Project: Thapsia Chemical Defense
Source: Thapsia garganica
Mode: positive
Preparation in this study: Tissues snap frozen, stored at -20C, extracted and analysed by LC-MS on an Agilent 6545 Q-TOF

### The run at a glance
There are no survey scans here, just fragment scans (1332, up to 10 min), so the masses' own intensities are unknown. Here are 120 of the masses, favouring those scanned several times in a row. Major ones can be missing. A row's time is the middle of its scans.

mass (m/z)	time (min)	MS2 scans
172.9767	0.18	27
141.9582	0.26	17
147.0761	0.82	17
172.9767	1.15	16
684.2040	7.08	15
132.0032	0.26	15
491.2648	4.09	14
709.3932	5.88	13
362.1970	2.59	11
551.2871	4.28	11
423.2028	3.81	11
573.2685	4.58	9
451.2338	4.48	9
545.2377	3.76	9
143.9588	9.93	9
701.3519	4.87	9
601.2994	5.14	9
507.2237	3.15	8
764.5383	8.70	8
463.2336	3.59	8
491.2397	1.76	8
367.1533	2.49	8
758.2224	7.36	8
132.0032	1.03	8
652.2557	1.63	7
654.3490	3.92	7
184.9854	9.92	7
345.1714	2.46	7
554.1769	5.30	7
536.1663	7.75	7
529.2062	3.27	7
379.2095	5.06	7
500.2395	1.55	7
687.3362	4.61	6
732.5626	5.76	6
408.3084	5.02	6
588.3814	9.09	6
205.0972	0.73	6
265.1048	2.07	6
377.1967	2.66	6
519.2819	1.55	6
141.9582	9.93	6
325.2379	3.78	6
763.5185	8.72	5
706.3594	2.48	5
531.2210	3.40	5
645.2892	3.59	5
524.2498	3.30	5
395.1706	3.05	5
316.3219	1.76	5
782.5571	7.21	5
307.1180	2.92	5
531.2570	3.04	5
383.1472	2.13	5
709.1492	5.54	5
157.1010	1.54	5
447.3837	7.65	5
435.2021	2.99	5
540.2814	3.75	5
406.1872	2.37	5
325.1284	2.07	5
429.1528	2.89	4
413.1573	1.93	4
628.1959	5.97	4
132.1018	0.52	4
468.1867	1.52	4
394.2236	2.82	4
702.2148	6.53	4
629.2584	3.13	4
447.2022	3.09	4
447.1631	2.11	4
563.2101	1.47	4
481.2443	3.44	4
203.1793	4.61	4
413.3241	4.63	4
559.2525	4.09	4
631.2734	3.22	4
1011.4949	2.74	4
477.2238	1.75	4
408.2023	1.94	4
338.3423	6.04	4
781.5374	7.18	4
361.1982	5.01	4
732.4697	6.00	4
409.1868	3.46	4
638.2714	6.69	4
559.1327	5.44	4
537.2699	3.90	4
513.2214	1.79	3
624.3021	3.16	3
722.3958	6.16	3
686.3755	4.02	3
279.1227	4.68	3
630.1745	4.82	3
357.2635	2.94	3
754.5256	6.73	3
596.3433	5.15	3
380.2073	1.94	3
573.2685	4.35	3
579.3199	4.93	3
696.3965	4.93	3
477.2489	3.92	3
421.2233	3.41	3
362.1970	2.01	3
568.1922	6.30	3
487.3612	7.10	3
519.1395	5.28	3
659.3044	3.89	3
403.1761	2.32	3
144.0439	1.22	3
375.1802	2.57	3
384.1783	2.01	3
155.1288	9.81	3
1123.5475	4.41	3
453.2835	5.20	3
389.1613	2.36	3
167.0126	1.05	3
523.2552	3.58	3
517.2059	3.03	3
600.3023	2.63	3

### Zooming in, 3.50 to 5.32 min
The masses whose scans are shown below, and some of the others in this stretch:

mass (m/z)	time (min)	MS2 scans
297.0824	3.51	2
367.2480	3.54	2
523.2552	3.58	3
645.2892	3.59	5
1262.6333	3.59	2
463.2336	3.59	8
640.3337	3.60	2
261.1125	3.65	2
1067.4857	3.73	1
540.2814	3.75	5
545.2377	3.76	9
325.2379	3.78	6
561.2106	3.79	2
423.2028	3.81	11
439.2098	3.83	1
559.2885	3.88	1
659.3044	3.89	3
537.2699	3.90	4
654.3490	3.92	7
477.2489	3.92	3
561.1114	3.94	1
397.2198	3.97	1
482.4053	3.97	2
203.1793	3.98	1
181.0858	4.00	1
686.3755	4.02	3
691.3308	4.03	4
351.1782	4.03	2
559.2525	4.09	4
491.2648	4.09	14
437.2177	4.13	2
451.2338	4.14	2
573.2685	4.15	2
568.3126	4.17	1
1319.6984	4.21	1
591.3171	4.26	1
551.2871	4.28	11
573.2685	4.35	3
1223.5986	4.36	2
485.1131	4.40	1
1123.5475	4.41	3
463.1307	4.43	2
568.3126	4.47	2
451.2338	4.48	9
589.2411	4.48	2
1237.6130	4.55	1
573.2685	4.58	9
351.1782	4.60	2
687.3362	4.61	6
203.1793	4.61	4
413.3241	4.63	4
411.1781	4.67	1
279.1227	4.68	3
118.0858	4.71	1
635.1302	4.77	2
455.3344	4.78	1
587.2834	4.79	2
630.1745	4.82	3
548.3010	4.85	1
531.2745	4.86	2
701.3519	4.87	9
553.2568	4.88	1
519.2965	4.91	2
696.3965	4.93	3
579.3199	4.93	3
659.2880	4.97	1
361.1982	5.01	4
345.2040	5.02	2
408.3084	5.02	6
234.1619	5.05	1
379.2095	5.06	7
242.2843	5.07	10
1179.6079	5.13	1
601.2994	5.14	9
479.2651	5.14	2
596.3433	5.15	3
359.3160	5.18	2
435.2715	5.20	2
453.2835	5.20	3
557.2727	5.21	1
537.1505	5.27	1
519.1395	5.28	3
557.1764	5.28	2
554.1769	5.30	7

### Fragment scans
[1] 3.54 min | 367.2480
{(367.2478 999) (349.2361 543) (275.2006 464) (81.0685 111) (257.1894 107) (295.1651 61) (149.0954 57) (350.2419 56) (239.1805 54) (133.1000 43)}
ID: Likely formula C21H34O5 ([M+H]+, ion C21H35O5+). This scan alone may not settle the call.
Assigned peaks:
367.2478 C21H35O5+ precursor
349.2361 C21H33O4+
275.2006 C18H27O2+
257.1894 C18H25O+
149.0954 C10H13O+
133.1000 C10H13+

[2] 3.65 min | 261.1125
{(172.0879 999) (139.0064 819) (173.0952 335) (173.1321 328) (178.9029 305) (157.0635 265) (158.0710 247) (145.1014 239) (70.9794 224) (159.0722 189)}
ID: Tentative composition C15H17O4+.
Possible structures for C15H16O4 [M+H]+ (probability):
25% Pseudoneolinderane, Cc1coc2c1C1C=C(CCC3OC3(C)C2)C(=O)O1
9% C=C1C(=O)OC2CC3(C)C(=O)C=C(CC)C(C3=O)C12
9% C=C1C(=O)OC2CC3(C)C(=O)C=C(CC)OC3=CC12
57% something else
Assigned peaks:
173.1321 C13H17+
173.0952 C12H13O+
172.0879 C12H12O+•
157.0635 C11H9O+
145.1014 C11H13+

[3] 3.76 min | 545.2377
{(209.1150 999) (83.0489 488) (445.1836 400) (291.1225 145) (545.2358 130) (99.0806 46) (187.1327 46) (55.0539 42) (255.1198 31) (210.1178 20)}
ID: Likely Neohelmanthicin C, CC=C(C)C(=O)OC(c1cc(OC)c2c(c1)OCO2)C(C)OC(=O)C(C)(O)C(C)OC(=O)CCCCC (C27H38O10, [M+Na]+).
Possible structures for C27H38O10 [M+Na]+ (probability):
73% Neohelmanthicin C, CC=C(C)C(=O)OC(c1cc(OC)c2c(c1)OCO2)C(C)OC(=O)C(C)(O)C(C)OC(=O)CCCCC
27% something else
Assigned peaks:
545.2358 C27H38NaO10+ precursor
291.1225 C16H19O5+ (piece *C(C)C(OC(=O)C(C)=CC)c1cc(OC)c2c(c1)OCO2)
209.1150 C10H18NaO3+
187.1327 C10H19O3+ (piece *C(C)(O)C(C)OC(=O)CCCCC)
99.0806 C6H11O+ (piece *C(=O)CCCCC)
83.0489 C5H7O+ (piece *C(=O)C(C)=CC)
55.0539 C4H7+

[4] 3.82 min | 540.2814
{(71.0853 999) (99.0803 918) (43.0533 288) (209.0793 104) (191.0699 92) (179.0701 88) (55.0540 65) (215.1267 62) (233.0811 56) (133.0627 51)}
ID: Comes out with scan 3, and together they fit one molecule, C27H38O10, as [M+Na]+ there and [M+NH4]+ here. [M+NH4]+ of C27H38O10; a weak lead is Neohelmanthicin C, CC=C(C)C(=O)OC(c1cc(OC)c2c(c1)OCO2)C(C)OC(=O)C(C)(O)C(C)OC(=O)CCCCC or something close to it.
Possible structures for C27H38O10 [M+NH4]+ (probability):
33% Neohelmanthicin C, CC=C(C)C(=O)OC(c1cc(OC)c2c(c1)OCO2)C(C)OC(=O)C(C)(O)C(C)OC(=O)CCCCC
67% something else
Assigned peaks:
233.0811 C13H13O4+
215.1267 C11H19O4+
209.0793 C11H13O4+
191.0699 C11H11O3+
179.0701 C10H11O3+
99.0803 C6H11O+
71.0853 C5H11+
55.0540 C4H7+
43.0533 C3H7+

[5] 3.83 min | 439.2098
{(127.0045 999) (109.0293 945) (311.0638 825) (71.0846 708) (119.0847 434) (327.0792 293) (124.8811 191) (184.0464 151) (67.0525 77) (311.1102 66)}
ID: By mass alone: 119.0847 C9H11+, 71.0846 C5H11+.

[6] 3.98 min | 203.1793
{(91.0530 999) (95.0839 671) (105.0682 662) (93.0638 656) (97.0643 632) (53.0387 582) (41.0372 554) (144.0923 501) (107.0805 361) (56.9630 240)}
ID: Tentative composition C15H23+. Much of the strong signal is not assigned to this ion.

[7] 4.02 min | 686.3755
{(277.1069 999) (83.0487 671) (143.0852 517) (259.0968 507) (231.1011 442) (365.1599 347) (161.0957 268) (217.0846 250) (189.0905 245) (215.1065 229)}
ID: [M+NH4]+ of C34H52O13; a weak lead is CC=C(C)C(=O)OC1C(C)=C2C(C1OC(=O)CCCCCCC)C(C)(OC(C)=O)CC(OC(=O)CCC)C(O)(C(C)(O)C(=O)O)C2O or something close to it.
Possible structures for C34H52O13 [M+NH4]+ (probability):
29% CC=C(C)C(=O)OC1C(C)=C2C(C1OC(=O)CCCCCCC)C(C)(OC(C)=O)CC(OC(=O)CCC)C(O)(C(C)(O)C(=O)O)C2O
71% something else
Assigned peaks:
365.1599 C19H25O7+
277.1069 C15H17O5+
259.0968 C15H15O4+
231.1011 C14H15O3+
217.0846 C13H13O3+
215.1065 C14H15O2+
189.0905 C12H13O2+
161.0957 C11H13O+
143.0852 C11H11+
83.0487 C5H7O+

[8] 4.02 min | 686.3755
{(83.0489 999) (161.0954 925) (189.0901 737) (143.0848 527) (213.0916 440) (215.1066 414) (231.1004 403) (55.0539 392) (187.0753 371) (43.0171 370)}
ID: Likely formula C34H52O13 ([M+NH4]+, ion C34H56NO13+).
Possible structures for C34H52O13 [M+NH4]+ (probability):
43% CC=C(C)C(=O)OC1C(C)=C2C(C1OC(=O)CCCCCCC)C(C)(OC(C)=O)CC(OC(=O)CCC)C(O)(C(C)(O)C(=O)O)C2O
57% something else
Assigned peaks:
231.1004 C14H15O3+
215.1066 C14H15O2+
189.0901 C12H13O2+
187.0753 C12H11O2+
161.0954 C11H13O+
143.0848 C11H11+
83.0489 C5H7O+
55.0539 C4H7+
43.0171 C2H3O+

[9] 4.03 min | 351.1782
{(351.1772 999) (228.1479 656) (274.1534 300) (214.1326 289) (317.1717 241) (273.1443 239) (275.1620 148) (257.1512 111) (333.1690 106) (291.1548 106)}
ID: Formula candidates: C17H28NaO6+ 0.11.

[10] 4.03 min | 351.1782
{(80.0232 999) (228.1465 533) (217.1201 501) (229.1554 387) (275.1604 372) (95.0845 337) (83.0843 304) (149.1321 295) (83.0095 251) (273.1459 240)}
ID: Tentative composition C19H27O6+. The call may need more than this one scan. Much of the strong signal is not assigned to this ion.

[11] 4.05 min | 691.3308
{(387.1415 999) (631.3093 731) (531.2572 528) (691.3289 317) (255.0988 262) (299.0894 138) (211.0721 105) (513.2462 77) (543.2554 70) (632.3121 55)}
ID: Comes out with scan 7, and together they fit one molecule, C34H52O13, as [M+NH4]+ there and [M+Na]+ here. [M+Na]+ of C34H52O13; best candidate, uncertain: CC=C(C)C(=O)OC1C(C)=C2C(C1OC(=O)CCCCCCC)C(C)(OC(C)=O)CC(OC(=O)CCC)C(O)(C(C)(O)C(=O)O)C2O.
Possible structures for C34H52O13 [M+Na]+ (probability):
66% CC=C(C)C(=O)OC1C(C)=C2C(C1OC(=O)CCCCCCC)C(C)(OC(C)=O)CC(OC(=O)CCC)C(O)(C(C)(O)C(=O)O)C2O
34% something else
Assigned peaks:
691.3289 C34H52NaO13+ precursor
543.2554 C28H40NaO9+
513.2462 C27H38NaO8+
255.0988 C14H16NaO3+
211.0721 C12H12NaO2+

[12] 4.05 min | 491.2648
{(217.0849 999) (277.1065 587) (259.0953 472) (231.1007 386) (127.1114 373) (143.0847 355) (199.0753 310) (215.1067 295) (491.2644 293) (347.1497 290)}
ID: Likely formula C27H38O8 ([M+H]+, ion C27H39O8+). This scan alone may not settle the call.
Assigned peaks:
491.2644 C27H39O8+ precursor
347.1497 C19H23O6+
277.1065 C15H17O5+
259.0953 C15H15O4+
231.1007 C14H15O3+
217.0849 C13H13O3+
215.1067 C14H15O2+
199.0753 C13H11O2+
143.0847 C11H11+
127.1114 C8H15O+

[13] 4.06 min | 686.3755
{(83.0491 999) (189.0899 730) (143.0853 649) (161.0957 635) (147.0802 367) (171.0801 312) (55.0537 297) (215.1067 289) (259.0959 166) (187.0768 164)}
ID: Likely formula C34H52O13 ([M+NH4]+, ion C34H56NO13+).
Possible structures for C34H52O13 [M+NH4]+ (probability):
43% CC=C(C)C(=O)OC1C(C)=C2C(C1OC(=O)CCCCCCC)C(C)(OC(C)=O)CC(OC(=O)CCC)C(O)(C(C)(O)C(=O)O)C2O
57% something else
Assigned peaks:
259.0959 C15H15O4+
215.1067 C14H15O2+
189.0899 C12H13O2+
171.0801 C12H11O+
161.0957 C11H13O+
147.0802 C10H11O+
143.0853 C11H11+
83.0491 C5H7O+
55.0537 C4H7+

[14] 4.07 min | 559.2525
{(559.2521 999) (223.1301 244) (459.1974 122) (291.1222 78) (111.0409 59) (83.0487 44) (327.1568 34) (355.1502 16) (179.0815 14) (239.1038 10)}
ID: Likely formula C28H40O10 ([M+Na]+, ion C28H40NaO10+).
Possible structures for C28H40O10 [M+Na]+ (probability):
16% CC=C(C)C(=O)OC(c1cc(OC)c2c(c1)OCO2)C(C)OC(=O)C(C)(O)C(C)OC(=O)CCCCCC (in silico)
84% something else
Assigned peaks:
559.2521 C28H40NaO10+ precursor
459.1974 C23H32NaO8+
355.1502 C19H24NaO5+
291.1222 C16H19O5+
239.1038 C14H16NaO2+
223.1301 C11H20NaO3+
111.0409 C4H8NaO2+
83.0487 C5H7O+

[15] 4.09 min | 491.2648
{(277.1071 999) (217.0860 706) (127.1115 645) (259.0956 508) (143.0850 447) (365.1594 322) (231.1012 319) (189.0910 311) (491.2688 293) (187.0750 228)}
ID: Likely formula C27H38O8 ([M+H]+, ion C27H39O8+). This scan alone may not settle the call.
Assigned peaks:
365.1594 C19H25O7+
277.1071 C15H17O5+
259.0956 C15H15O4+
231.1012 C14H15O3+
217.0860 C13H13O3+
189.0910 C12H13O2+
187.0750 C12H11O2+
143.0850 C11H11+
127.1115 C8H15O+

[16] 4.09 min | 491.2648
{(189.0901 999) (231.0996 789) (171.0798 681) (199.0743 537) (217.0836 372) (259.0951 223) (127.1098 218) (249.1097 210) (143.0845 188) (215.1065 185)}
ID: Likely formula C27H38O8 ([M+H]+, ion C27H39O8+). This scan alone may not settle the call.
Assigned peaks:
259.0951 C15H15O4+
215.1065 C14H15O2+
199.0743 C13H11O2+
189.0901 C12H13O2+
171.0798 C12H11O+
143.0845 C11H11+

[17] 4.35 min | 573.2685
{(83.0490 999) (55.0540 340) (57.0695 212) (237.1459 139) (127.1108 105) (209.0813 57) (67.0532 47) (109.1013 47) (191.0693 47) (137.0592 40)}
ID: Likely Neohelmanthicin B, CC=C(C)C(=O)OC(c1cc(OC)c2c(c1)OCO2)C(C)OC(=O)C(C)(O)C(C)OC(=O)CCCCCCC (C29H42O10, [M+Na]+).
Possible structures for C29H42O10 [M+Na]+ (probability):
77% Neohelmanthicin B, CC=C(C)C(=O)OC(c1cc(OC)c2c(c1)OCO2)C(C)OC(=O)C(C)(O)C(C)OC(=O)CCCCCCC
23% something else
Assigned peaks:
237.1459 C12H22NaO3+
209.0813 C11H13O4+
191.0693 C11H11O3+
127.1108 C8H15O+ (piece *C(=O)CCCCCCC)
109.1013 C8H13+
83.0490 C5H7O+ (piece *C(=O)C(C)=CC)
67.0532 C5H7+
57.0695 C4H9+
55.0540 C4H7+

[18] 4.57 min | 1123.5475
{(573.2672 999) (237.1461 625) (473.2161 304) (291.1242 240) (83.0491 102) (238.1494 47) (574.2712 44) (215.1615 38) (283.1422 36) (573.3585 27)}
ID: This mass peaks at the same time as that of scan 17, and together they fit one molecule, C29H42O10, as [M+Na]+ there and [2M+Na]+ here. So this ion is probably C58H84NaO20+.

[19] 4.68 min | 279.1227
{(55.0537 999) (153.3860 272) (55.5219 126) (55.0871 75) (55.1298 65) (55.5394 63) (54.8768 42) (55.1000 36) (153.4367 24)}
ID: Composition C15H19O5+; not identified further. This scan alone may not settle the call.
Possible structures for C15H20O6 [M+H-H2O]+ (probability):
14% 6,7-dihydrophomopsolide A, CC=C(C)C(=O)OC1C=CC(=O)OC1CCC(=O)C(C)O
5% Phomopsolid B, CC=C(C)C(=O)OC1C=CC(=O)OC1C=CC(O)C(C)O
81% something else
Assigned peaks:
55.0537 C4H7+

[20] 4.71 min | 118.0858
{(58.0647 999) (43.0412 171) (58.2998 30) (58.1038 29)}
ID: Composition C5H12NO2+; not identified further.
Assigned peaks:
58.0647 C3H8N+

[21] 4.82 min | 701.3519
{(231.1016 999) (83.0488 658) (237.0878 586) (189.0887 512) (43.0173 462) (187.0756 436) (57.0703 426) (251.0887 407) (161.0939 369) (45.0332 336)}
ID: Tentative composition C36H54NaO12+.
Possible structures for C36H54O12 [M+Na]+ (probability):
15% CC=C(C)C(=O)OC1C(C)=C2C(C1OC(=O)CCCCCCC)C(C)(OC(=O)CCC)CC(OC(=O)CCC)C1(O)C2OC(=O)C1(C)O
4% CC=C(C)C(=O)OC1C(C)=C2C(C1OC(=O)CCCCC(C)CC)C(C)(OC(C)=O)CC(OC(=O)C(C)CC)C1(O)C2OC(=O)C1(C)O
81% something else
Assigned peaks:
251.0887 C11H16NaO5+
237.0878 C14H14NaO2+
231.1016 C14H15O3+
189.0887 C10H14NaO2+
187.0756 C12H11O2+
161.0939 C9H14NaO+
83.0488 C5H7O+
57.0703 C4H9+
45.0332 C2H5O+
43.0173 C2H3O+

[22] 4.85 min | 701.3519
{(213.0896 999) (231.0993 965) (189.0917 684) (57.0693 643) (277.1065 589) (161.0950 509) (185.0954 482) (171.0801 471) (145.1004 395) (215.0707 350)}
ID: Tentative composition C36H54NaO12+. This scan alone may not settle the call.
Assigned peaks:
277.1065 C15H17O5+
231.0993 C12H16NaO3+
215.0707 C13H11O3+
213.0896 C14H13O2+
185.0954 C13H13O+
171.0801 C12H11O+
161.0950 C11H13O+
145.1004 C11H13+
57.0693 C4H9+

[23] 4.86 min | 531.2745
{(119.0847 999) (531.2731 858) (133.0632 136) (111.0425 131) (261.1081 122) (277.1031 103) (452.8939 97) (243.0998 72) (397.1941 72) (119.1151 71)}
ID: Tentative composition C33H39O6+. This ion alone may not settle the call.
Assigned peaks:
531.2731 C33H39O6+ precursor
397.1941 C31H25+
243.0998 C15H15O3+
119.0847 C9H11+

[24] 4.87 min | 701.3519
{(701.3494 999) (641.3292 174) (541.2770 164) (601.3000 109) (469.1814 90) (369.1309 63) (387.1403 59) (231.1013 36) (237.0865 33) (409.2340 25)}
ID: Likely formula C36H54O12 ([M+Na]+, ion C36H54NaO12+).
Possible structures for C36H54O12 [M+Na]+ (probability):
11% CC=C(C)C(=O)OC1C(C)=C2C(C1OC(=O)CCCCCCCCC)C(C)(OC(C)=O)CC(OC(=O)CCC)C1(O)C2OC(=O)C1(C)O (in silico)
9% CC=C(C)C(=O)OC1C(C)=C2C(C1OC(=O)CCCCCCC)C(C)(OC(=O)CCC)CC(OC(=O)CCC)C1(O)C2OC(=O)C1(C)O
6% CC=C(C)C(=O)OC1C(C)=C2C(C1OC(=O)CCCCC(C)CC)C(C)(OC(C)=O)CC(OC(=O)C(C)CC)C1(O)C2OC(=O)C1(C)O
74% something else
Assigned peaks:
701.3494 C36H54NaO12+ precursor
641.3292 C34H50NaO10+
601.3000 C33H45O10+
469.1814 C24H30NaO8+
409.2340 C24H34NaO4+
387.1403 C19H24NaO7+
231.1013 C14H15O3+

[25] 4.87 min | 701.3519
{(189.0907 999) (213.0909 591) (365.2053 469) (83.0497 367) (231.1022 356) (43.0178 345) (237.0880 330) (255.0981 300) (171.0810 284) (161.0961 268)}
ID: Tentative composition C36H54NaO12+. This scan alone may not settle the call.
Assigned peaks:
255.0981 C14H16NaO3+
237.0880 C14H14NaO2+
231.1022 C14H15O3+
213.0909 C14H13O2+
189.0907 C12H13O2+
171.0810 C12H11O+
161.0961 C11H13O+
83.0497 C5H7O+
43.0178 C2H3O+

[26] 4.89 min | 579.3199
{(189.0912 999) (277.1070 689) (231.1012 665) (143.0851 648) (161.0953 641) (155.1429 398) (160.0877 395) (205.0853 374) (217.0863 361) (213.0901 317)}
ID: By mass alone: 155.1429 C10H19O+, 143.0851 C11H11+.

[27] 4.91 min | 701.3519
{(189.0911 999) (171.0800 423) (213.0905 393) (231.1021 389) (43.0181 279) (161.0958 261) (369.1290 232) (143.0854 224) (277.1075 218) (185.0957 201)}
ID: Tentative composition C36H54NaO12+. This scan alone may not settle the call.
Assigned peaks:
369.1290 C19H22NaO6+
277.1075 C15H17O5+
231.1021 C14H15O3+
213.0905 C14H13O2+
189.0911 C12H13O2+
185.0957 C13H13O+
171.0800 C12H11O+
161.0958 C11H13O+
143.0854 C11H11+
43.0181 C2H3O+

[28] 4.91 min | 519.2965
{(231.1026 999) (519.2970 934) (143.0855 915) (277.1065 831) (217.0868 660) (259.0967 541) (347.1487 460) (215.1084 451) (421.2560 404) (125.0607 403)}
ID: Tentative composition C29H43O8+. May be an in-source fragment.
Assigned peaks:
519.2970 C29H43O8+ precursor
421.2560 C24H37O6+
347.1487 C19H23O6+
277.1065 C15H17O5+
259.0967 C15H15O4+
143.0855 C11H11+

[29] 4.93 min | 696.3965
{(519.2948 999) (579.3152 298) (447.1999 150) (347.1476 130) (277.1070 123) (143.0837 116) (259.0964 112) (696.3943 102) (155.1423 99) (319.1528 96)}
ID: Elutes with scan 24, and the two masses fit one molecule, C36H54O12, as [M+Na]+ there and [M+NH4]+ here. [M+NH4]+ of C36H54O12; a weak lead is CC=C(C)C(=O)OC1C(C)=C2C(C1OC(=O)CCCCCCC)C(C)(OC(=O)CCC)CC(OC(=O)CCC)C1(O)C2OC(=O)C1(C)O or something close to it.
Possible structures for C36H54O12 [M+NH4]+ (probability):
8% CC=C(C)C(=O)OC1C(C)=C2C(C1OC(=O)CCCCCCC)C(C)(OC(=O)CCC)CC(OC(=O)CCC)C1(O)C2OC(=O)C1(C)O
5% CC=C(C)C(=O)OC1C(C)=C2C(C1OC(=O)CCCCCCCCC)C(C)(OC(C)=O)CC(OC(=O)CCC)C1(O)C2OC(=O)C1(C)O (in silico)
3% CC=C(C)C(=O)OC1C(C)=C2C(C1OC(=O)CCCCC(C)CC)C(C)(OC(C)=O)CC(OC(=O)C(C)CC)C1(O)C2OC(=O)C1(C)O
84% something else
Assigned peaks:
696.3943 C36H58NO12+ precursor
579.3152 C31H47O10+
519.2948 C29H43O8+
447.1999 C24H31O8+
347.1476 C19H23O6+
319.1528 C18H23O5+
277.1070 C15H17O5+
259.0964 C15H15O4+
155.1423 C10H19O+

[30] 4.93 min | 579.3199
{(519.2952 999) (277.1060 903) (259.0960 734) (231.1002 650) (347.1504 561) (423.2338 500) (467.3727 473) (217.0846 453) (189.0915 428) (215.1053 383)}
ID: Likely formula C31H46O10 ([M+H]+, ion C31H47O10+).
Assigned peaks:
519.2952 C29H43O8+
277.1060 C15H17O5+
259.0960 C15H15O4+
231.1002 C14H15O3+
217.0846 C13H13O3+
215.1053 C14H15O2+
189.0915 C12H13O2+

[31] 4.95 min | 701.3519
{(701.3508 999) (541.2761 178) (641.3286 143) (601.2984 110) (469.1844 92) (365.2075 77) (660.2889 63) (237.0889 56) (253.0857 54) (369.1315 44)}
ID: Elutes with scan 29, and together they fit one molecule, C36H54O12, as [M+NH4]+ there and [M+Na]+ here. So this ion is probably C36H54NaO12+.
Possible structures for C36H54O12 [M+Na]+ (probability):
11% CC=C(C)C(=O)OC1C(C)=C2C(C1OC(=O)CCCCCCCCC)C(C)(OC(C)=O)CC(OC(=O)CCC)C1(O)C2OC(=O)C1(C)O (in silico)
9% CC=C(C)C(=O)OC1C(C)=C2C(C1OC(=O)CCCCCCC)C(C)(OC(=O)CCC)CC(OC(=O)CCC)C1(O)C2OC(=O)C1(C)O
6% CC=C(C)C(=O)OC1C(C)=C2C(C1OC(=O)CCCCC(C)CC)C(C)(OC(C)=O)CC(OC(=O)C(C)CC)C1(O)C2OC(=O)C1(C)O
74% something else
Assigned peaks:
701.3508 C36H54NaO12+ precursor
641.3286 C34H50NaO10+
469.1844 C24H30NaO8+
365.2075 C22H30NaO3+
253.0857 C16H13O3+
237.0889 C14H14NaO2+

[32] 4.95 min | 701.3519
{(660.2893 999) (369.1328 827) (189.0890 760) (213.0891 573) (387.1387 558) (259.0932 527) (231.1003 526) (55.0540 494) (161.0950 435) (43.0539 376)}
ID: Comes out with scan 29, and the two masses fit one molecule, C36H54O12, as [M+NH4]+ there and [M+Na]+ here. So this ion is probably C36H54NaO12+.
Possible structures for C36H54O12 [M+Na]+ (probability):
21% CC=C(C)C(=O)OC1C(C)=C2C(C1OC(=O)CCCCCCC)C(C)(OC(=O)CCC)CC(OC(=O)CCC)C1(O)C2OC(=O)C1(C)O
79% something else
Assigned peaks:
387.1387 C19H24NaO7+
369.1328 C21H21O6+
259.0932 C13H16NaO4+
231.1003 C14H15O3+
213.0891 C12H14NaO2+
189.0890 C10H14NaO2+
161.0950 C11H13O+
55.0540 C4H7+
43.0539 C3H7+

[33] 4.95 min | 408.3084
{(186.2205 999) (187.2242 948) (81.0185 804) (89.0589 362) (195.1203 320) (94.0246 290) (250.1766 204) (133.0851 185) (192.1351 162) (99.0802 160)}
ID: By mass alone: 99.0802 C6H11O+, 89.0589 C4H9O2+.

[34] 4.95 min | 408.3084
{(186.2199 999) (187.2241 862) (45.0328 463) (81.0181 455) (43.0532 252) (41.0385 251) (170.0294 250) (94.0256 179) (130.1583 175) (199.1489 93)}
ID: By mass alone: 130.1583 C8H20N+, 45.0328 C2H5O+, 41.0385 C3H5+.

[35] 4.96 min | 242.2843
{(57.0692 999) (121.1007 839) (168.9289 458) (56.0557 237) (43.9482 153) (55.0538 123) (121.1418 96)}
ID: Composition C16H36N+; not identified further.

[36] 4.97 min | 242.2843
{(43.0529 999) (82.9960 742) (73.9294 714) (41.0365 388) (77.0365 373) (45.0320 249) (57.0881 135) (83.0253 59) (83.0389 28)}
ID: Composition C16H36N+; not identified further. Much of the strong signal is not assigned to this ion.

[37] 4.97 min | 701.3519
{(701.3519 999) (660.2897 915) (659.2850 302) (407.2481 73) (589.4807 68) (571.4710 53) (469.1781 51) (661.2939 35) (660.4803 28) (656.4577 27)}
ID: Elutes with scan 29, and together they fit one molecule, C36H54O12, as [M+NH4]+ there and [M+Na]+ here. That would make the ion C36H54NaO12+.

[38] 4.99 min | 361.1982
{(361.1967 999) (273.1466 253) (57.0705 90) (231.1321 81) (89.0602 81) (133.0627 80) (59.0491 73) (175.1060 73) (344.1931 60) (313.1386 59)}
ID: Tentative composition C19H30NaO5+.
Assigned peaks:
361.1967 C19H30NaO5+ precursor
133.0627 C7H10NaO+
59.0491 C3H7O+
57.0705 C4H9+

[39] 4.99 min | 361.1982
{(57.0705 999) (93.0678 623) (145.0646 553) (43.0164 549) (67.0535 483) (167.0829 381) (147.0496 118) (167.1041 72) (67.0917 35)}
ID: Likely Dodecyl gallate, CCCCCCCCCCCCOC(=O)c1cc(O)c(O)c(O)c1 or a close isomer (C19H30O5, [M+Na]+).
Assigned peaks:
167.1041 C8H16NaO2+
145.0646 C10H9O+
67.0535 C5H7+
57.0705 C4H9+

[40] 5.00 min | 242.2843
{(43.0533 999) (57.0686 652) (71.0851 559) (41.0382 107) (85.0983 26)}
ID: Composition C16H36N+; not identified further. This scan alone may not settle the call.
Assigned peaks:
71.0851 C5H11+
43.0533 C3H7+
41.0382 C3H5+

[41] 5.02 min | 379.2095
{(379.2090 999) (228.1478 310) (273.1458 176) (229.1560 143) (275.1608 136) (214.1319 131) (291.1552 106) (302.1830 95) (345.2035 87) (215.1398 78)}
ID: Likely formula C19H32O6 ([M+Na]+, ion C19H32NaO6+).
Assigned peaks:
379.2090 C19H32NaO6+ precursor
302.1830 C17H27NaO3+•
291.1552 C15H24NaO4+
275.1608 C15H24NaO3+
273.1458 C15H22NaO3+
229.1560 C14H22NaO+
228.1478 C14H21NaO+•
215.1398 C13H20NaO+
214.1319 C13H19NaO+•

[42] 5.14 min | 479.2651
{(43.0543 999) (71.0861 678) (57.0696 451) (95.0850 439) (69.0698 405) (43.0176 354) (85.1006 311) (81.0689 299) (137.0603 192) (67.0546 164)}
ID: Tentative composition C26H39O8+.
Assigned peaks:
137.0603 C8H9O2+
95.0850 C7H11+
85.1006 C6H13+
81.0689 C6H9+
71.0861 C5H11+
69.0698 C5H9+
67.0546 C5H7+
57.0696 C4H9+
43.0543 C3H7+
43.0176 C2H3O+

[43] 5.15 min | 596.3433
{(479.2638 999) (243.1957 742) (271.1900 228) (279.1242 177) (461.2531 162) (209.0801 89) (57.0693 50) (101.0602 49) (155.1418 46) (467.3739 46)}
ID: Likely formula C31H46O10 ([M+NH4]+, ion C31H50NO10+). This ion alone may not settle the call.
Assigned peaks:
479.2638 C26H39O8+
461.2531 C26H37O7+
279.1242 C18H17NO2+•
271.1900 C15H27O4+
243.1957 C14H27O3+
209.0801 C11H13O4+
155.1418 C10H19O+
101.0602 C5H9O2+
57.0693 C4H9+

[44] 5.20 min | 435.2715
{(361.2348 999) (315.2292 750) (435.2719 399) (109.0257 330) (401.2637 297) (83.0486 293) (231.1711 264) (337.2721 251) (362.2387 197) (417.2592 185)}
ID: Likely formula C23H40O6 ([M+Na]+, ion C23H40NaO6+).
Assigned peaks:
435.2719 C23H40NaO6+ precursor
417.2592 C23H38NaO5+
315.2292 C19H32NaO2+
231.1711 C14H24NaO+
109.0257 C4H6NaO2+
83.0486 C5H7O+

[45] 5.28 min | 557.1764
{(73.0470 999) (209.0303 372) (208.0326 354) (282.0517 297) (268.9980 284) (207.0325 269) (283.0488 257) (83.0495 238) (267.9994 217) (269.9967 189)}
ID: By mass alone: 83.0495 C5H7O+.

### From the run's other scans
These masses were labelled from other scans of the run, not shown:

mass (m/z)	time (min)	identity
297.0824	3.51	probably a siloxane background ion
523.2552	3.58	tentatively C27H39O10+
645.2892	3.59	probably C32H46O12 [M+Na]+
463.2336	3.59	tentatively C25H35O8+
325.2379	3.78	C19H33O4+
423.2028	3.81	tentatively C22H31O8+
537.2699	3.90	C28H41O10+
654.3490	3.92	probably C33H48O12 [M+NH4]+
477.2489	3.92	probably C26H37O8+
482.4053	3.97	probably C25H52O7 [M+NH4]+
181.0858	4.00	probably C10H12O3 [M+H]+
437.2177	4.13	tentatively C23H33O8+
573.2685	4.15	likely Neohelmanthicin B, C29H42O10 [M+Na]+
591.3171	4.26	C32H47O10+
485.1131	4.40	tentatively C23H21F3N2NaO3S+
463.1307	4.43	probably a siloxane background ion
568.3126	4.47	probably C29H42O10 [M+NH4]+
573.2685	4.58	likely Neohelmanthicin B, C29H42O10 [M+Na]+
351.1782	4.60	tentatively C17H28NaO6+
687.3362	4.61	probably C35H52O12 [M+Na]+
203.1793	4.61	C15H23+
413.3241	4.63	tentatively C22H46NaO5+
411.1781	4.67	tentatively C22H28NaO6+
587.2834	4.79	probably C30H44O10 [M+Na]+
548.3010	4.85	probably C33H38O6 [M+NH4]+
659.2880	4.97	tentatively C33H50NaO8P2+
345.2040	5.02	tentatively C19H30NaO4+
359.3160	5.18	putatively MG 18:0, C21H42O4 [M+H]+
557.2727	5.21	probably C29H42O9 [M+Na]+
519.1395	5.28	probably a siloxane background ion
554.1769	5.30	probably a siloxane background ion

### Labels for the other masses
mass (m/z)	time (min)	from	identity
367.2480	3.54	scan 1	probably C21H34O5 [M+H]+
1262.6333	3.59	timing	probably [2M+NH4]+ of the molecule that gives 645.2892 (C32H46O12)
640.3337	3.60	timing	probably [M+NH4]+ of the molecule that gives 645.2892 (C32H46O12)
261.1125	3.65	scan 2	tentatively C15H17O4+
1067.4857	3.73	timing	probably [2M+Na]+ of the molecule that gives 545.2377 (likely Neohelmanthicin C)
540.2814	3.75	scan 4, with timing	probably [M+NH4]+ of the molecule that gives 545.2377 (likely Neohelmanthicin C)
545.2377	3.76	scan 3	likely Neohelmanthicin C, C27H38O10 [M+Na]+
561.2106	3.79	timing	probably [M+K]+ of the molecule that gives 545.2377 (likely Neohelmanthicin C)
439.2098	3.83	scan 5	no label
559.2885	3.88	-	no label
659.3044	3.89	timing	probably [M+Na]+ of the molecule that gives 654.3490 (C33H48O12)
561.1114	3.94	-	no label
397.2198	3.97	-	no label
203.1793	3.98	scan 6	tentatively C15H23+ (the spectrum may be mixed)
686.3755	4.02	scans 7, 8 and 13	tentatively CC=C(C)C(=O)OC1C(C)=C2C(C1OC(=O)CCCCCCC)C(C)(OC(C)=O)CC(OC(=O)CCC)C(O)(C(C)(O)C(=O)O)C2O or an isomer, C34H52O13 [M+NH4]+
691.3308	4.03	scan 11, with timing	probably [M+Na]+ of the molecule that gives 686.3755 (C34H52O13)
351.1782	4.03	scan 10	tentatively C19H27O6+ (the spectrum may be mixed)
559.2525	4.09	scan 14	probably C28H40O10 [M+Na]+
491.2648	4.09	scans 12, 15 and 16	probably C27H38O8 [M+H]+
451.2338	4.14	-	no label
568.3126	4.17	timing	probably [M+NH4]+ of the molecule that gives 573.2685 (likely Neohelmanthicin B)
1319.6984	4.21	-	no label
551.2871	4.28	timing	probably [M+H]+ of the molecule that gives 573.2685 (likely Neohelmanthicin B)
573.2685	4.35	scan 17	likely Neohelmanthicin B, C29H42O10 [M+Na]+
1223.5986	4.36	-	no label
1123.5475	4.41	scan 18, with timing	probably [2M+Na]+ of the molecule that gives 573.2685 (likely Neohelmanthicin B)
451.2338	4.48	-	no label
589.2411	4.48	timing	probably [M+K]+ of the molecule that gives 568.3126 (C29H42O10)
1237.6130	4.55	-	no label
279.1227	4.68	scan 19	probably C15H19O5+
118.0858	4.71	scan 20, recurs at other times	C5H12NO2+ (perhaps background, or a peak's tail)
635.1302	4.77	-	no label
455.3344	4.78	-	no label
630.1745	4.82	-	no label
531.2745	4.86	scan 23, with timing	probably [M+H]+ of the molecule that gives 548.3010 (C33H38O6)
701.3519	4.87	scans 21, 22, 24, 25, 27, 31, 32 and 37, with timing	probably [M+Na]+ of the molecule that gives 696.3965 (C36H54O12)
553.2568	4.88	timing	probably [M+Na]+ of the molecule that gives 548.3010 (C33H38O6)
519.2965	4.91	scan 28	tentatively C29H43O8+
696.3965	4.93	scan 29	tentatively CC=C(C)C(=O)OC1C(C)=C2C(C1OC(=O)CCCCCCC)C(C)(OC(=O)CCC)CC(OC(=O)CCC)C1(O)C2OC(=O)C1(C)O or an isomer, C36H54O12 [M+NH4]+
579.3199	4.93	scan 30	probably C31H46O10 [M+H]+
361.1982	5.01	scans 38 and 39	likely Dodecyl gallate or an isomer, C19H30O5 [M+Na]+
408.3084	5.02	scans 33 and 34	no label
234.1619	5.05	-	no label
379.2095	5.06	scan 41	probably C19H32O6 [M+Na]+
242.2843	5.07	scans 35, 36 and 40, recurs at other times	probably C16H36N+ (perhaps background, or a peak's tail)
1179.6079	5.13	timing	probably [2M+Na]+ of the molecule that gives 596.3433 (C31H46O10)
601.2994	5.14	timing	probably [M+Na]+ of the molecule that gives 596.3433 (C31H46O10)
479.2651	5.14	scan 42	tentatively C26H39O8+
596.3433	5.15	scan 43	probably C31H46O10 [M+NH4]+
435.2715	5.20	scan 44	probably C23H40O6 [M+Na]+
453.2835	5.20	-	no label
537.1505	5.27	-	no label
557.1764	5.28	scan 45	no label

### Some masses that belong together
- At 3.59 min, 3 masses probably come from one molecule, C32H46O12: 645.2892 [M+Na]+, 640.3337 [M+NH4]+ and 1262.6333 [2M+NH4]+.
- At 3.76 min, 4 masses probably come from one molecule, likely Neohelmanthicin C (C27H38O10): 545.2377 [M+Na]+, 540.2814 [M+NH4]+, 561.2106 [M+K]+ and 1067.4857 [2M+Na]+.
- At 3.92 min, 2 masses probably come from one molecule, C33H48O12: 654.3490 [M+NH4]+ and 659.3044 [M+Na]+.
- At 4.02 min, 2 masses probably come from one molecule, tentatively CC=C(C)C(=O)OC1C(C)=C2C(C1OC(=O)CCCCCCC)C(C)(OC(C)=O)CC(OC(=O)CCC)C(O)(C(C)(O)C(=O)O)C2O or an isomer (C34H52O13): 686.3755 [M+NH4]+ and 691.3308 [M+Na]+.
- At 4.15 min, 2 masses probably come from one molecule, likely Neohelmanthicin B (C29H42O10): 573.2685 [M+Na]+ and 568.3126 [M+NH4]+.
- At 4.35 min, 3 masses probably come from one molecule, likely Neohelmanthicin B (C29H42O10): 573.2685 [M+Na]+, 551.2871 [M+H]+ and 1123.5475 [2M+Na]+.
- At 4.47 min, 2 masses probably come from one molecule, C29H42O10: 568.3126 [M+NH4]+ and 589.2411 [M+K]+.
- At 4.85 min, 3 masses probably come from one molecule, C33H38O6: 548.3010 [M+NH4]+, 531.2745 [M+H]+ and 553.2568 [M+Na]+.
- At 4.93 min, 2 masses probably come from one molecule, tentatively CC=C(C)C(=O)OC1C(C)=C2C(C1OC(=O)CCCCCCC)C(C)(OC(=O)CCC)CC(OC(=O)CCC)C1(O)C2OC(=O)C1(C)O or an isomer (C36H54O12): 696.3965 [M+NH4]+ and 701.3519 [M+Na]+.
- At 5.15 min, 3 masses probably come from one molecule, C31H46O10: 596.3433 [M+NH4]+, 601.2994 [M+Na]+ and 1179.6079 [2M+Na]+.